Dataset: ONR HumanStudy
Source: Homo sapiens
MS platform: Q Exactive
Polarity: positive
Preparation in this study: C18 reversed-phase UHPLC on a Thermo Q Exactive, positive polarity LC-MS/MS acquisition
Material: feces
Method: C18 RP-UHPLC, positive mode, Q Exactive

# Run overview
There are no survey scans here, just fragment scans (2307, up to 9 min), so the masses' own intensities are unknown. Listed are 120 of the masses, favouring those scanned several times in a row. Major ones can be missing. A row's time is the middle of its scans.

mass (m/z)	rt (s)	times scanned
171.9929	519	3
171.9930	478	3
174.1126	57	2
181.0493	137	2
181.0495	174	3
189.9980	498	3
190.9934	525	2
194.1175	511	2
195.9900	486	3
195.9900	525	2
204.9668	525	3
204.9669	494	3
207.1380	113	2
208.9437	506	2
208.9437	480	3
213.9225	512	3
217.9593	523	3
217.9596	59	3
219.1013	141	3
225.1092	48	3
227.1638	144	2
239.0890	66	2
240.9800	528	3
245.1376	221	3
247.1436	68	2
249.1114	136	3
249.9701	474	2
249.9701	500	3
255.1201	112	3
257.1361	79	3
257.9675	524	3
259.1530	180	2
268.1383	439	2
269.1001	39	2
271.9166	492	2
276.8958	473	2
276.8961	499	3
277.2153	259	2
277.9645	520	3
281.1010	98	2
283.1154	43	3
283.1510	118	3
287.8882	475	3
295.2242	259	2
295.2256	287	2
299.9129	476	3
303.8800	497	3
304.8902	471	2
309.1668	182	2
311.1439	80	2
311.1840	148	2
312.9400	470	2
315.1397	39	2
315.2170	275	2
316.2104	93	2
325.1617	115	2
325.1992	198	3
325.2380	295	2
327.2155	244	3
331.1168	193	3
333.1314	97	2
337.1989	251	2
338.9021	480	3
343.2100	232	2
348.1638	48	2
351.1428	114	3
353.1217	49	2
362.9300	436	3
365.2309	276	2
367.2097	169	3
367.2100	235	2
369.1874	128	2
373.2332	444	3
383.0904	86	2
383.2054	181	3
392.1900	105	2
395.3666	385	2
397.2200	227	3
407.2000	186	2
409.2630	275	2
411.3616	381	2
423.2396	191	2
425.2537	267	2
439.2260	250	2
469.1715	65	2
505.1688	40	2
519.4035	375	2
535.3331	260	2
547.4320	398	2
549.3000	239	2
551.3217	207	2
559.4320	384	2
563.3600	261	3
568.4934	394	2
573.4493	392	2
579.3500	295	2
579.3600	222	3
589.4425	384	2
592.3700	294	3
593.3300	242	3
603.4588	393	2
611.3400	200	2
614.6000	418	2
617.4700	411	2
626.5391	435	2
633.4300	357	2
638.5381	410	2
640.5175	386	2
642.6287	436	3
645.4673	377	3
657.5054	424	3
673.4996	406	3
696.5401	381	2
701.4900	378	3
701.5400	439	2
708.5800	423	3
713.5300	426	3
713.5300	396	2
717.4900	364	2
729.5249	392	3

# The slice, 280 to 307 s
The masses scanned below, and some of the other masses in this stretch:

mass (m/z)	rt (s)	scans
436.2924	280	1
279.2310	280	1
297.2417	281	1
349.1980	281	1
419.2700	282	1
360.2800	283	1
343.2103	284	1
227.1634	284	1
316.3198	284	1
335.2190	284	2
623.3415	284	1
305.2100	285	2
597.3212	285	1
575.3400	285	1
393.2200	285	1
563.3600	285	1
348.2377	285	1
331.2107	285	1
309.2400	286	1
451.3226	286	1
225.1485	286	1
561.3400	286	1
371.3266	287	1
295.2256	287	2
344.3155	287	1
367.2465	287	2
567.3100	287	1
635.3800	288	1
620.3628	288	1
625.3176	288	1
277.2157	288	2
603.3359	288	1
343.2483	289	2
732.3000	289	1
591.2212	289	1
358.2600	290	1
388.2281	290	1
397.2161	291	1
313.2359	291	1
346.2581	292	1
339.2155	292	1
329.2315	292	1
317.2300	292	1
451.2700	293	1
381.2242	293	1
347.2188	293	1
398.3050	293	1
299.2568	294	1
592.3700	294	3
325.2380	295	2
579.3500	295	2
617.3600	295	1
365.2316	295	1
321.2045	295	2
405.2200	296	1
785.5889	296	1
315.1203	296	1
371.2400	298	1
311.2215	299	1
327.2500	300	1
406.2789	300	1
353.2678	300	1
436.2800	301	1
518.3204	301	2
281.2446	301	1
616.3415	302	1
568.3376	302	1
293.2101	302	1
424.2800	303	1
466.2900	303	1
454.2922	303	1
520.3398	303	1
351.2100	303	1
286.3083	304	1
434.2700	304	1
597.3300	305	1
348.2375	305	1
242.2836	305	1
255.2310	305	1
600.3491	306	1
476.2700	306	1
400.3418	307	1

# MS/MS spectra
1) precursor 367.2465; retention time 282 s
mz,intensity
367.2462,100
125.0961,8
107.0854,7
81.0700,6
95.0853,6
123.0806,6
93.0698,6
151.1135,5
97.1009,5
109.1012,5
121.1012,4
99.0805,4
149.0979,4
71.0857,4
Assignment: Ion formula C21H35O5+; adduct and structure open. Estimated probability 1.00.
Fragment ions: m/z 71.0857 C5H11+; m/z 81.0700 C6H9+; m/z 93.0698 C7H9+; m/z 95.0853 C7H11+; m/z 97.1009 C7H13+; m/z 99.0805 C6H11O+; m/z 107.0854 C8H11+; m/z 109.1012 C8H13+; m/z 367.2462 precursor

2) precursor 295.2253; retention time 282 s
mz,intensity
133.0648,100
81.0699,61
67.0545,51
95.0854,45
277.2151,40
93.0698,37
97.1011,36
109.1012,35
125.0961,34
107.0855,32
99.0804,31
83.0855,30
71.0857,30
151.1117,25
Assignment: Ion formula C18H31O3+; adduct and structure open. Estimated probability 1.00.
Fragment ions: m/z 67.0545 C5H7+; m/z 71.0857 C5H11+; m/z 81.0699 C6H9+; m/z 83.0855 C6H11+; m/z 93.0698 C7H9+; m/z 95.0854 C7H11+; m/z 97.1011 C7H13+; m/z 99.0804 C6H11O+; m/z 107.0855 C8H11+; m/z 109.1012 C8H13+; m/z 133.0648 C9H9O+; m/z 151.1117 C10H15O+; m/z 277.2151 C18H29O2+ (loss of H2O)

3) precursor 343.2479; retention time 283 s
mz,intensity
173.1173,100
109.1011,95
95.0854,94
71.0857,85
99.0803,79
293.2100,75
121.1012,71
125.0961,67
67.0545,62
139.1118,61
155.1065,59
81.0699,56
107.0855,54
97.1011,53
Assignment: A weak lead: FA 18:2;O3 methyl ester, C19H34O5, [M+H]+. Estimated probability 0.50.
Fragment ions: m/z 67.0545 C5H7+; m/z 71.0857 C5H11+; m/z 81.0699 C6H9+; m/z 95.0854 C7H11+; m/z 97.1011 C7H13+; m/z 99.0803 C6H11O+; m/z 107.0855 C8H11+; m/z 109.1011 C8H13+; m/z 139.1118 C9H15O+; m/z 155.1065 C9H15O2+; m/z 173.1173 C9H17O3+; m/z 293.2100 C18H29O3+

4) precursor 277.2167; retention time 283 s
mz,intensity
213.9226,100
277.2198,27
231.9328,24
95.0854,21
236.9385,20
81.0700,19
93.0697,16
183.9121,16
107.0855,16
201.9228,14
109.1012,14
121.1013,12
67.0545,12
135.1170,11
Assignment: Ion formula C18H29O2+; adduct and structure open. Some main peaks are unassigned, so the spectrum may be mixed.

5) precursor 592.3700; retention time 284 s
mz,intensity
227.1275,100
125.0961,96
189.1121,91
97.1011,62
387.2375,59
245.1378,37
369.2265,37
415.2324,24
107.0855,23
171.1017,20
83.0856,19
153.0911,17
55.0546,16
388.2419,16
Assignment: Likely formula C29H50O11 ([M+NH4]+, ion C29H54NO11+). Estimated probability 0.99.
Fragment ions: m/z 55.0546 C4H7+; m/z 83.0856 C6H11+; m/z 97.1011 C7H13+; m/z 107.0855 C8H11+; m/z 153.0911 C9H13O2+; m/z 171.1017 C9H15O3+; m/z 189.1121 C9H17O4+; m/z 227.1275 C12H19O4+; m/z 245.1378 C12H21O5+; m/z 369.2265 C20H33O6+; m/z 387.2375 C20H35O7+; m/z 415.2324 C21H35O8+

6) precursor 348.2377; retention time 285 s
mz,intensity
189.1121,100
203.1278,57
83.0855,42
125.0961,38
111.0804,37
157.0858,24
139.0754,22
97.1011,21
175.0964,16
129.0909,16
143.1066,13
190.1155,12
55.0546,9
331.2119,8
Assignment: Likely formula C17H30O6 ([M+NH4]+, ion C17H34NO6+). Estimated probability 0.83.
Fragment ions: m/z 55.0546 C4H7+; m/z 83.0855 C6H11+; m/z 97.1011 C7H13+; m/z 111.0804 C7H11O+; m/z 129.0909 C7H13O2+; m/z 139.0754 C8H11O2+; m/z 143.1066 C8H15O2+; m/z 157.0858 C8H13O3+; m/z 175.0964 C8H15O4+; m/z 189.1121 C9H17O4+; m/z 203.1278 C10H19O4+; m/z 331.2119 C17H31O6+ (loss of NH3)
Possible structures for C17H30O6 [M+NH4]+ (probability): 11% O=C(O)CCCCCCCOC(=O)CCCCCCCC(=O)O (in silico); 89% something else

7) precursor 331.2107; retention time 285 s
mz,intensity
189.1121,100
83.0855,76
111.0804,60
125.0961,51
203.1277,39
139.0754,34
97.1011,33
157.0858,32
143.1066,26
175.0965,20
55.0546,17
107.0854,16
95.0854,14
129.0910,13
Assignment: Elutes with scan 6, and together they fit one molecule, C17H30O6, as [M+NH4]+ there and [M+H]+ here. So this ion is probably C17H31O6+.
Fragment ions: m/z 55.0546 C4H7+; m/z 83.0855 C6H11+; m/z 95.0854 C7H11+; m/z 97.1011 C7H13+; m/z 107.0854 C8H11+; m/z 111.0804 C7H11O+; m/z 129.0910 C7H13O2+; m/z 139.0754 C8H11O2+; m/z 143.1066 C8H15O2+; m/z 157.0858 C8H13O3+; m/z 175.0965 C8H15O4+; m/z 189.1121 C9H17O4+; m/z 203.1277 C10H19O4+

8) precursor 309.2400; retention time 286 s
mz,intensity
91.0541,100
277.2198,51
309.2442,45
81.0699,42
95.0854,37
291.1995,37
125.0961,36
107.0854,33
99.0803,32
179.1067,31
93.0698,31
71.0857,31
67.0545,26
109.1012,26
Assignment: Small ions: 109.1012 C8H13+, 107.0854 C8H11+, 95.0854 C7H11+, 93.0698 C7H9+, 91.0541 C7H7+, 81.0699 C6H9+, 71.0857 C5H11+, 67.0545 C5H7+. No confident formula. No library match.

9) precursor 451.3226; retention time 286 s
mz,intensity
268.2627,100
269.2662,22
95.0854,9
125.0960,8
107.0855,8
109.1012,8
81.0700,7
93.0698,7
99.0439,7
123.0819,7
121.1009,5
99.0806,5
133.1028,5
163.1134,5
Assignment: Small ions: 109.1012 C8H13+, 107.0855 C8H11+, 95.0854 C7H11+, 93.0698 C7H9+, 81.0700 C6H9+. No confident formula. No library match.

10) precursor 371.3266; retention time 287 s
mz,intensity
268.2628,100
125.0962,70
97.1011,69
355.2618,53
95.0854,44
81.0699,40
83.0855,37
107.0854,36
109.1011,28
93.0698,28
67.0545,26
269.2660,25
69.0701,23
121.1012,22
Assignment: Ion formula C21H43N2O3+; adduct and structure open. A better scan would help confirm this. Estimated probability 0.98.
Fragment ions: m/z 67.0545 C5H7+; m/z 69.0701 C5H9+; m/z 81.0699 C6H9+; m/z 83.0855 C6H11+; m/z 93.0698 C7H9+; m/z 95.0854 C7H11+; m/z 97.1011 C7H13+; m/z 107.0854 C8H11+; m/z 109.1011 C8H13+; m/z 268.2628 C17H34NO+

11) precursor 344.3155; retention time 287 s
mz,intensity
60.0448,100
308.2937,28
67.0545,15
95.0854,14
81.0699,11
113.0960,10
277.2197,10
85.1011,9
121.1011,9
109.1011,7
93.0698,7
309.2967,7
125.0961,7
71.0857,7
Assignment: Likely formula C20H41NO3 ([M+H]+, ion C20H42NO3+). Estimated probability 0.96.
Fragment ions: m/z 60.0448 C2H6NO+; m/z 67.0545 C5H7+; m/z 71.0857 C5H11+; m/z 81.0699 C6H9+; m/z 85.1011 C6H13+; m/z 93.0698 C7H9+; m/z 95.0854 C7H11+; m/z 109.1011 C8H13+; m/z 113.0960 C7H13O+; m/z 308.2937 C20H38NO+ (loss of 2 H2O)

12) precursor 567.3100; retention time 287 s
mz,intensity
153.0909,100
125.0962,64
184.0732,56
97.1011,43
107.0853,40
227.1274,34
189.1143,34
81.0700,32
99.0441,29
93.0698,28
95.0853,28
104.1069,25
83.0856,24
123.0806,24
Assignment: Small ions: 107.0853 C8H11+, 104.1069 C5H14NO+, 97.1011 C7H13+, 95.0853 C7H11+, 93.0698 C7H9+, 83.0856 C6H11+, 81.0700 C6H9+. No confident formula. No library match.

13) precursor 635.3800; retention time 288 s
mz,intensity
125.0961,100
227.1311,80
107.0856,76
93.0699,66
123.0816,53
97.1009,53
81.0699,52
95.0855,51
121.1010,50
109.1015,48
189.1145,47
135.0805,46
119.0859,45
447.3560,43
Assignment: Small ions: 119.0859 C9H11+, 109.1015 C8H13+, 107.0856 C8H11+, 97.1009 C7H13+, 95.0855 C7H11+, 93.0699 C7H9+, 81.0699 C6H9+. No confident formula. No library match.

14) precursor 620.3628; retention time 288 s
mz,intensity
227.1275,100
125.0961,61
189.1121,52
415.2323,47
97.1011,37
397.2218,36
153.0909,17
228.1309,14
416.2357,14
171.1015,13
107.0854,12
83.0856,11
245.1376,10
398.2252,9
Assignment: Ion formula probably C30H54NO12+.
Fragment ions: m/z 83.0856 C6H11+; m/z 97.1011 C7H13+; m/z 107.0854 C8H11+; m/z 153.0909 C9H13O2+; m/z 171.1015 C9H15O3+; m/z 189.1121 C9H17O4+; m/z 227.1275 C12H19O4+; m/z 245.1376 C12H21O5+; m/z 397.2218 C21H33O7+; m/z 415.2323 C21H35O8+

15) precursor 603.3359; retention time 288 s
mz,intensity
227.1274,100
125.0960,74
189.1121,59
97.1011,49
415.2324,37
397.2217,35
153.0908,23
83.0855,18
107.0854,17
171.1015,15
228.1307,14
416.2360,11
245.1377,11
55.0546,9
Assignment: Ion formula probably C30H51O12+.
Fragment ions: m/z 55.0546 C4H7+; m/z 83.0855 C6H11+; m/z 97.1011 C7H13+; m/z 107.0854 C8H11+; m/z 153.0908 C9H13O2+; m/z 171.1015 C9H15O3+; m/z 189.1121 C9H17O4+; m/z 227.1274 C12H19O4+; m/z 245.1377 C12H21O5+; m/z 397.2217 C21H33O7+; m/z 415.2324 C21H35O8+

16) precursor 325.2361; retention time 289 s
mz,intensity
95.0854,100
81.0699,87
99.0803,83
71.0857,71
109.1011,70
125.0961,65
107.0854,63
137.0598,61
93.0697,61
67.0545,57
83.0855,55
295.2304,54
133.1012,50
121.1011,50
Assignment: Level 3: related to FA 18:3;O, with +CH2O (+30.0106 Da). Formula C19H32O4, [M+H]+. Treat the relationship as a lead only.
Fragment ions: m/z 67.0545 C5H7+; m/z 71.0857 C5H11+; m/z 81.0699 C6H9+; m/z 83.0855 C6H11+; m/z 93.0697 C7H9+; m/z 95.0854 C7H11+; m/z 99.0803 C6H11O+; m/z 107.0854 C8H11+; m/z 109.1011 C8H13+; m/z 133.1012 C10H13+; m/z 137.0598 C8H9O2+

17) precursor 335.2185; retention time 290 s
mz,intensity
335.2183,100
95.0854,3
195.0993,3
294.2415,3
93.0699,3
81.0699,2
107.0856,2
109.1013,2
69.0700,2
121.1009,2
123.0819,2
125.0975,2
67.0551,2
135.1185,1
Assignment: A weak lead: FA 18:2;O2, C18H32O4, [M+Na]+. Estimated probability 0.51.
Fragment ions: m/z 67.0551 C5H7+; m/z 69.0700 C5H9+; m/z 81.0699 C6H9+; m/z 93.0699 C7H9+; m/z 95.0854 C7H11+; m/z 107.0856 C8H11+; m/z 109.1013 C8H13+; m/z 195.0993 C9H16NaO3+; m/z 335.2183 precursor

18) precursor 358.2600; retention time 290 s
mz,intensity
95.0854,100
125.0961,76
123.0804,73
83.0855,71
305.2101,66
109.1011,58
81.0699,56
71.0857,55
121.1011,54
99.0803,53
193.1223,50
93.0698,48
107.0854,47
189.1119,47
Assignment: Ion formula probably C19H36NO5+. Estimated probability 0.53.
Fragment ions: m/z 71.0857 C5H11+; m/z 81.0699 C6H9+; m/z 83.0855 C6H11+; m/z 93.0698 C7H9+; m/z 95.0854 C7H11+; m/z 99.0803 C6H11O+; m/z 107.0854 C8H11+; m/z 109.1011 C8H13+; m/z 189.1119 C9H17O4+; m/z 193.1223 C12H17O2+; m/z 305.2101 C19H29O3+ (loss of 2 H2O + NH3)

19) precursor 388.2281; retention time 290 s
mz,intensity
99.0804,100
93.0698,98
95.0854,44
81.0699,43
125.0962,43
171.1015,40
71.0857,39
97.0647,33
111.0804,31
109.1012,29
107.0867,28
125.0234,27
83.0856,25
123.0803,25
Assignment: Small ions: 109.1012 C8H13+, 107.0867 C8H11+, 95.0854 C7H11+, 93.0698 C7H9+, 83.0856 C6H11+, 81.0699 C6H9+, 71.0857 C5H11+. No confident formula. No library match.

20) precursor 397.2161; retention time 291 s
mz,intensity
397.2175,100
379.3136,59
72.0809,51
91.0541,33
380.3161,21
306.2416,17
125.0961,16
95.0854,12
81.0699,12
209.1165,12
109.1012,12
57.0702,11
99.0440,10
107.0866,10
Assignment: Ion formula probably C19H34NaO7+. This ion alone may not settle the call. Estimated probability 0.66.
Fragment ions: m/z 57.0702 C4H9+; m/z 81.0699 C6H9+; m/z 91.0541 C7H7+; m/z 95.0854 C7H11+; m/z 99.0440 C5H7O2+; m/z 107.0866 C8H11+; m/z 109.1012 C8H13+; m/z 397.2175 precursor

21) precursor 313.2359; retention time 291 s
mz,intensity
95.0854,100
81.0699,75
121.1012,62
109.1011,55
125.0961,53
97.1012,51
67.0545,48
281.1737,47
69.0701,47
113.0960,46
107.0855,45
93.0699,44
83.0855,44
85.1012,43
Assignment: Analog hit: FA 18:2;O | [M+H]+ | delta +15.9949 | +O. Likely C18H32O4, observed as [M+H]+. The formula is firmer than the structure.
Fragment ions: m/z 67.0545 C5H7+; m/z 69.0701 C5H9+; m/z 81.0699 C6H9+; m/z 83.0855 C6H11+; m/z 85.1012 C6H13+; m/z 93.0699 C7H9+; m/z 95.0854 C7H11+; m/z 97.1012 C7H13+; m/z 107.0855 C8H11+; m/z 109.1011 C8H13+; m/z 113.0960 C7H13O+

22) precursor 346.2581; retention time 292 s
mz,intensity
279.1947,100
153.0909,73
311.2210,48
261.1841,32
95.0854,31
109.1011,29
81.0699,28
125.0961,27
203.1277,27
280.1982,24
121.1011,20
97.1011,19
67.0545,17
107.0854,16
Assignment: Likely formula C18H32O5 ([M+NH4]+, ion C18H36NO5+). Estimated probability 0.94.
Fragment ions: m/z 67.0545 C5H7+; m/z 81.0699 C6H9+; m/z 95.0854 C7H11+; m/z 97.1011 C7H13+; m/z 107.0854 C8H11+; m/z 109.1011 C8H13+; m/z 153.0909 C9H13O2+; m/z 203.1277 C10H19O4+; m/z 261.1841 C17H25O2+; m/z 279.1947 C17H27O3+; m/z 311.2210 C18H31O4+ (loss of H2O + NH3)

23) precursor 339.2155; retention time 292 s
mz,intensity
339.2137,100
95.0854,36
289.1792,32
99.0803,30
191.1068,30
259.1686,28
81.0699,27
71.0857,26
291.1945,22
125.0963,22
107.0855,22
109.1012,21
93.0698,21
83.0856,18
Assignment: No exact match. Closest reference: FA 18:3;O ([M+H]+ 295.2268), shifted by +43.9898 (+CO2). So [M+H]+ of C19H30O5. The formula is firmer than the structure.
Fragment ions: m/z 71.0857 C5H11+; m/z 81.0699 C6H9+; m/z 83.0856 C6H11+; m/z 93.0698 C7H9+; m/z 95.0854 C7H11+; m/z 99.0803 C6H11O+; m/z 107.0855 C8H11+; m/z 109.1012 C8H13+; m/z 191.1068 C12H15O2+; m/z 339.2137 precursor

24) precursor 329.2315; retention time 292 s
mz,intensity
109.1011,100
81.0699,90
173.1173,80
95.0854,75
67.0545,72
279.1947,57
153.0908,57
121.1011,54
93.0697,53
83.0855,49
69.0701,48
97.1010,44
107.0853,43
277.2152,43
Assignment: Elutes with scan 22, and the two masses fit one molecule, C18H32O5, as [M+NH4]+ there and [M+H]+ here. That would make the ion C18H33O5+.
Fragment ions: m/z 67.0545 C5H7+; m/z 69.0701 C5H9+; m/z 81.0699 C6H9+; m/z 83.0855 C6H11+; m/z 93.0697 C7H9+; m/z 95.0854 C7H11+; m/z 97.1010 C7H13+; m/z 107.0853 C8H11+; m/z 109.1011 C8H13+; m/z 153.0908 C9H13O2+

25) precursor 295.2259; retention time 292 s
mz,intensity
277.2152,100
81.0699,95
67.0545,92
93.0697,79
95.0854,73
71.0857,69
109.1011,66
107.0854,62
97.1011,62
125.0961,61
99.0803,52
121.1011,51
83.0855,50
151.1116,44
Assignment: Elutes with scan 17, and the two masses fit one molecule, C18H32O4, as [M+Na]+ there and [M+H-H2O]+ here. That would make the ion C18H31O3+.
Fragment ions: m/z 67.0545 C5H7+; m/z 71.0857 C5H11+; m/z 81.0699 C6H9+; m/z 83.0855 C6H11+; m/z 93.0697 C7H9+; m/z 95.0854 C7H11+; m/z 97.1011 C7H13+; m/z 99.0803 C6H11O+; m/z 107.0854 C8H11+; m/z 109.1011 C8H13+; m/z 151.1116 C10H15O+; m/z 277.2152 C18H29O2+ (loss of H2O)

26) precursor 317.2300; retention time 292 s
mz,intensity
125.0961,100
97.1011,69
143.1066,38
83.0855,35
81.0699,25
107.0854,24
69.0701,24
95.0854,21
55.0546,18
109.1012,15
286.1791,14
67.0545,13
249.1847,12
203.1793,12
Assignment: Small ions: 109.1012 C8H13+, 107.0854 C8H11+, 97.1011 C7H13+, 95.0854 C7H11+, 83.0855 C6H11+, 81.0699 C6H9+, 69.0701 C5H9+, 67.0545 C5H7+, 55.0546 C4H7+. Candidate ion formulas, none certain: C17H33O5+ 0.36. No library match.

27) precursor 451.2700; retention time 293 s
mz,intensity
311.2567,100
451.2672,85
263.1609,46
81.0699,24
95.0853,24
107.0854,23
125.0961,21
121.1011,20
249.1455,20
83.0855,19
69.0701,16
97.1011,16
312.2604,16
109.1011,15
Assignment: Small ions: 109.1011 C8H13+, 107.0854 C8H11+, 97.1011 C7H13+, 95.0853 C7H11+, 83.0855 C6H11+, 81.0699 C6H9+, 69.0701 C5H9+. Candidate ion formulas, none certain: C26H35N4O3+ 0.17. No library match.

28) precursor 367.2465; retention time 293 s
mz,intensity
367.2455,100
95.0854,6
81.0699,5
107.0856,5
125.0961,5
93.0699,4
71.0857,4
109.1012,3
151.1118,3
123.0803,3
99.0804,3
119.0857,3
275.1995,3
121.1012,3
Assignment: Ion formula C21H35O5+; adduct and structure open. Estimated probability 1.00.
Fragment ions: m/z 71.0857 C5H11+; m/z 81.0699 C6H9+; m/z 93.0699 C7H9+; m/z 95.0854 C7H11+; m/z 99.0804 C6H11O+; m/z 107.0856 C8H11+; m/z 109.1012 C8H13+; m/z 119.0857 C9H11+; m/z 151.1118 C10H15O+; m/z 275.1995 C18H27O2+ (loss of C3H8O3); m/z 367.2455 precursor

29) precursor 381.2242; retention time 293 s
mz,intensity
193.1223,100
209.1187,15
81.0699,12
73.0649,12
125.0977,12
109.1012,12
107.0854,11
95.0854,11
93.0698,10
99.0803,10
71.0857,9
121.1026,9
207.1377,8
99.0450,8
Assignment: Small ions: 109.1012 C8H13+, 107.0854 C8H11+, 99.0450 C5H7O2+, 95.0854 C7H11+, 93.0698 C7H9+, 81.0699 C6H9+, 71.0857 C5H11+. Candidate ion formulas, none certain: C21H33O6+ 0.09. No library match.

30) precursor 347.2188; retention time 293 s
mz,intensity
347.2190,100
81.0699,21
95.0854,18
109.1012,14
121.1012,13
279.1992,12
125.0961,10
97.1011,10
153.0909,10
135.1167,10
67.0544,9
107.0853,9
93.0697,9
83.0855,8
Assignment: Appears at about the same time as scan 16, and the two masses fit one molecule, C19H32O4, as [M+H]+ there and [M+Na]+ here. That would make the ion C19H32NaO4+.
Fragment ions: m/z 67.0544 C5H7+; m/z 81.0699 C6H9+; m/z 83.0855 C6H11+; m/z 93.0697 C7H9+; m/z 95.0854 C7H11+; m/z 97.1011 C7H13+; m/z 107.0853 C8H11+; m/z 109.1012 C8H13+; m/z 135.1167 C10H15+; m/z 153.0909 C9H13O2+; m/z 347.2190 precursor

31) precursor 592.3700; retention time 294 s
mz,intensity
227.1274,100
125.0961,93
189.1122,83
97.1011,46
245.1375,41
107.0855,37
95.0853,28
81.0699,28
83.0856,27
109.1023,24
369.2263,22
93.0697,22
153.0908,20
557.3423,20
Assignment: Likely formula C29H50O11 ([M+NH4]+, ion C29H54NO11+). Estimated probability 0.92.
Fragment ions: m/z 81.0699 C6H9+; m/z 83.0856 C6H11+; m/z 93.0697 C7H9+; m/z 95.0853 C7H11+; m/z 97.1011 C7H13+; m/z 107.0855 C8H11+; m/z 109.1023 C8H13+; m/z 153.0908 C9H13O2+; m/z 189.1122 C9H17O4+; m/z 227.1274 C12H19O4+; m/z 245.1375 C12H21O5+; m/z 369.2263 C20H33O6+

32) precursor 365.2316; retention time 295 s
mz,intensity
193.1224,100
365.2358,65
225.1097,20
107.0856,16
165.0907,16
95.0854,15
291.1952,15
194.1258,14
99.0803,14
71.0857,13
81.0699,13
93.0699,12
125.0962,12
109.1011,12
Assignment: Small ions: 109.1011 C8H13+, 107.0856 C8H11+, 95.0854 C7H11+, 93.0699 C7H9+, 81.0699 C6H9+, 71.0857 C5H11+. No confident formula. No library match.

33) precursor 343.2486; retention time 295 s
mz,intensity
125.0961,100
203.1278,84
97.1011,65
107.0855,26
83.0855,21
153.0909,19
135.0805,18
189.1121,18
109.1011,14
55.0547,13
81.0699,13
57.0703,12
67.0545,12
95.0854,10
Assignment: Likely formula C19H34O5 ([M+H]+, ion C19H35O5+). Estimated probability 0.92.
Fragment ions: m/z 55.0547 C4H7+; m/z 57.0703 C4H9+; m/z 67.0545 C5H7+; m/z 81.0699 C6H9+; m/z 83.0855 C6H11+; m/z 95.0854 C7H11+; m/z 97.1011 C7H13+; m/z 107.0855 C8H11+; m/z 109.1011 C8H13+; m/z 135.0805 C9H11O+; m/z 153.0909 C9H13O2+; m/z 189.1121 C9H17O4+; m/z 203.1278 C10H19O4+

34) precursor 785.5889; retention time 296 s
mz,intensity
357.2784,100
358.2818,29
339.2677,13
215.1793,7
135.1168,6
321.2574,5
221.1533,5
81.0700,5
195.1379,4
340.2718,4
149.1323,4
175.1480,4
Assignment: Ion formula C48H81O8+; adduct and structure open. Estimated probability 1.00. Class: Steroids and steroid derivatives.
Fragment ions: m/z 81.0700 C6H9+; m/z 135.1168 C10H15+; m/z 149.1323 C11H17+; m/z 175.1480 C13H19+; m/z 195.1379 C12H19O2+; m/z 215.1793 C16H23+; m/z 221.1533 C14H21O2+; m/z 321.2574 C24H33+; m/z 339.2677 C24H35O+; m/z 357.2784 C24H37O2+

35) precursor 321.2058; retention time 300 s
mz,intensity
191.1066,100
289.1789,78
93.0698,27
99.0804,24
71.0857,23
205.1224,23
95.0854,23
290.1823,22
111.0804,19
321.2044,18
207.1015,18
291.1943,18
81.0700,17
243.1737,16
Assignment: Comes out with scan 23, and the two masses fit one molecule, C19H30O5, as [M+H]+ there and [M+H-H2O]+ here. The ion is then C19H29O4+.
Fragment ions: m/z 71.0857 C5H11+; m/z 81.0700 C6H9+; m/z 93.0698 C7H9+; m/z 95.0854 C7H11+; m/z 99.0804 C6H11O+; m/z 111.0804 C7H11O+; m/z 191.1066 C12H15O2+; m/z 205.1224 C13H17O2+; m/z 207.1015 C12H15O3+; m/z 243.1737 C17H23O+ (loss of C2H6O3); m/z 289.1789 C18H25O3+ (loss of CH4O); m/z 291.1943 C18H27O3+ (loss of CH2O); m/z 321.2044 precursor

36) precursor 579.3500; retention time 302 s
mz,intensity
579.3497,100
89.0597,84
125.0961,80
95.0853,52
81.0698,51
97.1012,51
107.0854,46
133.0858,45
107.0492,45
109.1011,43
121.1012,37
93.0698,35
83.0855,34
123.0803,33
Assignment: Small ions: 109.1011 C8H13+, 107.0854 C8H11+, 97.1012 C7H13+, 95.0853 C7H11+, 93.0698 C7H9+, 89.0597 C4H9O2+, 83.0855 C6H11+, 81.0698 C6H9+. Candidate ion formulas, none certain: C32H51O9+ 0.17. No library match. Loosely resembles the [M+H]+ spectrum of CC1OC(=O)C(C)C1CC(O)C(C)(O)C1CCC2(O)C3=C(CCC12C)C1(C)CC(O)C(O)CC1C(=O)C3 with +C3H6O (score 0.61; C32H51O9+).

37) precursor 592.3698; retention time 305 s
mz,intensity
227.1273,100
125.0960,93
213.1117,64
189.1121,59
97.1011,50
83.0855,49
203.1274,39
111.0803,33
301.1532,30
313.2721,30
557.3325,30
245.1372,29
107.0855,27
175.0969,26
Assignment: Ion formula C29H54NO11+; adduct and structure open. Estimated probability 0.94.
Fragment ions: m/z 83.0855 C6H11+; m/z 97.1011 C7H13+; m/z 107.0855 C8H11+; m/z 111.0803 C7H11O+; m/z 175.0969 C8H15O4+; m/z 189.1121 C9H17O4+; m/z 203.1274 C10H19O4+; m/z 213.1117 C11H17O4+; m/z 227.1273 C12H19O4+; m/z 245.1372 C12H21O5+; m/z 313.2721 C19H37O3+; m/z 557.3325 C29H49O10+ (loss of H2O + NH3)

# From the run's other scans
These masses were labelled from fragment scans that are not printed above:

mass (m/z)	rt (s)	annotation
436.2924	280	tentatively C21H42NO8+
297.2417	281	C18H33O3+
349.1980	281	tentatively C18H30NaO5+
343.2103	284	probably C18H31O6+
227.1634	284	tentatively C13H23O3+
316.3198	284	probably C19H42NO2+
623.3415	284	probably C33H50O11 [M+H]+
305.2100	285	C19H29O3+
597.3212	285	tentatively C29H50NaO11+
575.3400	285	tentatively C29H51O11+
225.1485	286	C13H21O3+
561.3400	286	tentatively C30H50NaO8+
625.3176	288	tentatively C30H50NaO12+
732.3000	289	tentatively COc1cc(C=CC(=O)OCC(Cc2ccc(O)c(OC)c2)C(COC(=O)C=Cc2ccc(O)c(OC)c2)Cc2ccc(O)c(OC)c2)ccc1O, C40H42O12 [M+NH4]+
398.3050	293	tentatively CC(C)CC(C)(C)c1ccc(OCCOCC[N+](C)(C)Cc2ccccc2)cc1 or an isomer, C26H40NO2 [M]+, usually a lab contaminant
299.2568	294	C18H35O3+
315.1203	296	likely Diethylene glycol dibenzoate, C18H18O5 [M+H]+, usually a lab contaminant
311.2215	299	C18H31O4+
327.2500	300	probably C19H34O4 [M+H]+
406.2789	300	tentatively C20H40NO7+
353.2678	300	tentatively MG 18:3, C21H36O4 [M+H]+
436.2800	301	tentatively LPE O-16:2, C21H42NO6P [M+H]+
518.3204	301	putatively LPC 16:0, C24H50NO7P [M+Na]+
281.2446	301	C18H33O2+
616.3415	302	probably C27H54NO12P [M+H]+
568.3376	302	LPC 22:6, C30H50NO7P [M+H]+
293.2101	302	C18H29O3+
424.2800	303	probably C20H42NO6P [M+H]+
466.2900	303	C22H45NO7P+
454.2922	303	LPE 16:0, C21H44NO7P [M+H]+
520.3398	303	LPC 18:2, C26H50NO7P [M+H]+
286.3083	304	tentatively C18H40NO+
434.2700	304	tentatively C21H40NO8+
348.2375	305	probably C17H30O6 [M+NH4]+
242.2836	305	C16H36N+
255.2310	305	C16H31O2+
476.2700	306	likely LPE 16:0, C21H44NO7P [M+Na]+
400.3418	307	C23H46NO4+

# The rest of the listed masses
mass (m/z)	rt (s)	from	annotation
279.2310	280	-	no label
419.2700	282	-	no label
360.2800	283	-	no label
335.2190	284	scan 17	tentatively FA 18:2;O2, C18H32O4 [M+Na]+
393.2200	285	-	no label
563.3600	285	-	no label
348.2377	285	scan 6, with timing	probably [M+NH4]+ of the molecule that gives 331.2107 (C17H30O6)
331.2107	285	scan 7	probably C17H30O6 [M+H]+
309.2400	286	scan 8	no label
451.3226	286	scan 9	no label
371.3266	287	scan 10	probably C21H43N2O3+
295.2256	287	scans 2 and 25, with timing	probably [M+H-H2O]+ of the molecule that gives 335.2190 (tentatively FA 18:2;O2)
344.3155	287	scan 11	probably C20H41NO3 [M+H]+
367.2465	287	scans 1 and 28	C21H35O5+
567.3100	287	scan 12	no label
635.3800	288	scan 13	no label
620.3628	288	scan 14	tentatively C30H54NO12+
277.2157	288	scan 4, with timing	probably [M+H-2H2O]+ of the molecule that gives 335.2190 (tentatively FA 18:2;O2)
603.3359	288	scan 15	tentatively C30H51O12+
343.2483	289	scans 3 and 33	tentatively FA 18:2;O3 methyl ester, C19H34O5 [M+H]+
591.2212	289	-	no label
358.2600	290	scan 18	tentatively C19H36NO5+
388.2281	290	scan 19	no label
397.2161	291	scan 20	tentatively C19H34NaO7+
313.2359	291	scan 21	probably C18H32O4 [M+H]+
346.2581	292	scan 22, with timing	probably [M+NH4]+ of the molecule that gives 329.2315 (C18H32O5)
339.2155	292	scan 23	probably C19H30O5 [M+H]+
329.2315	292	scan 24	probably C18H32O5 [M+H]+
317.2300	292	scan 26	no label
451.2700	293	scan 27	no label
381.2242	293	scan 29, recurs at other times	no label (perhaps background, or a peak's tail)
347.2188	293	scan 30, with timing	probably [M+Na]+ of the molecule that gives 325.2380 (C19H32O4)
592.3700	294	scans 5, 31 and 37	probably C29H50O11 [M+NH4]+
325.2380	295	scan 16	probably C19H32O4 [M+H]+
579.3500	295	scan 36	no label
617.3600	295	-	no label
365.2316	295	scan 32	no label
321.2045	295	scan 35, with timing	probably [M+H-H2O]+ of the molecule that gives 339.2155 (C19H30O5)
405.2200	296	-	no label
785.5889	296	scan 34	C48H81O8+
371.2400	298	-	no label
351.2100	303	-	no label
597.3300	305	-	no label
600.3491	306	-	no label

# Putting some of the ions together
- At 284 s, 3 masses probably come from one molecule, tentatively FA 18:2;O2 (C18H32O4): 335.2190 [M+Na]+, 295.2256 [M+H-H2O]+ and 277.2157 [M+H-2H2O]+.
- At 285 s, 2 masses probably come from one molecule, C17H30O6: 331.2107 [M+H]+ and 348.2377 [M+NH4]+.
- At 292 s, 2 masses probably come from one molecule, C19H30O5: 339.2155 [M+H]+ and 321.2045 [M+H-H2O]+.
- At 292 s, 2 masses probably come from one molecule, C18H32O5: 329.2315 [M+H]+ and 346.2581 [M+NH4]+.
- At 295 s, 2 masses probably come from one molecule, C19H32O4: 325.2380 [M+H]+ and 347.2188 [M+Na]+.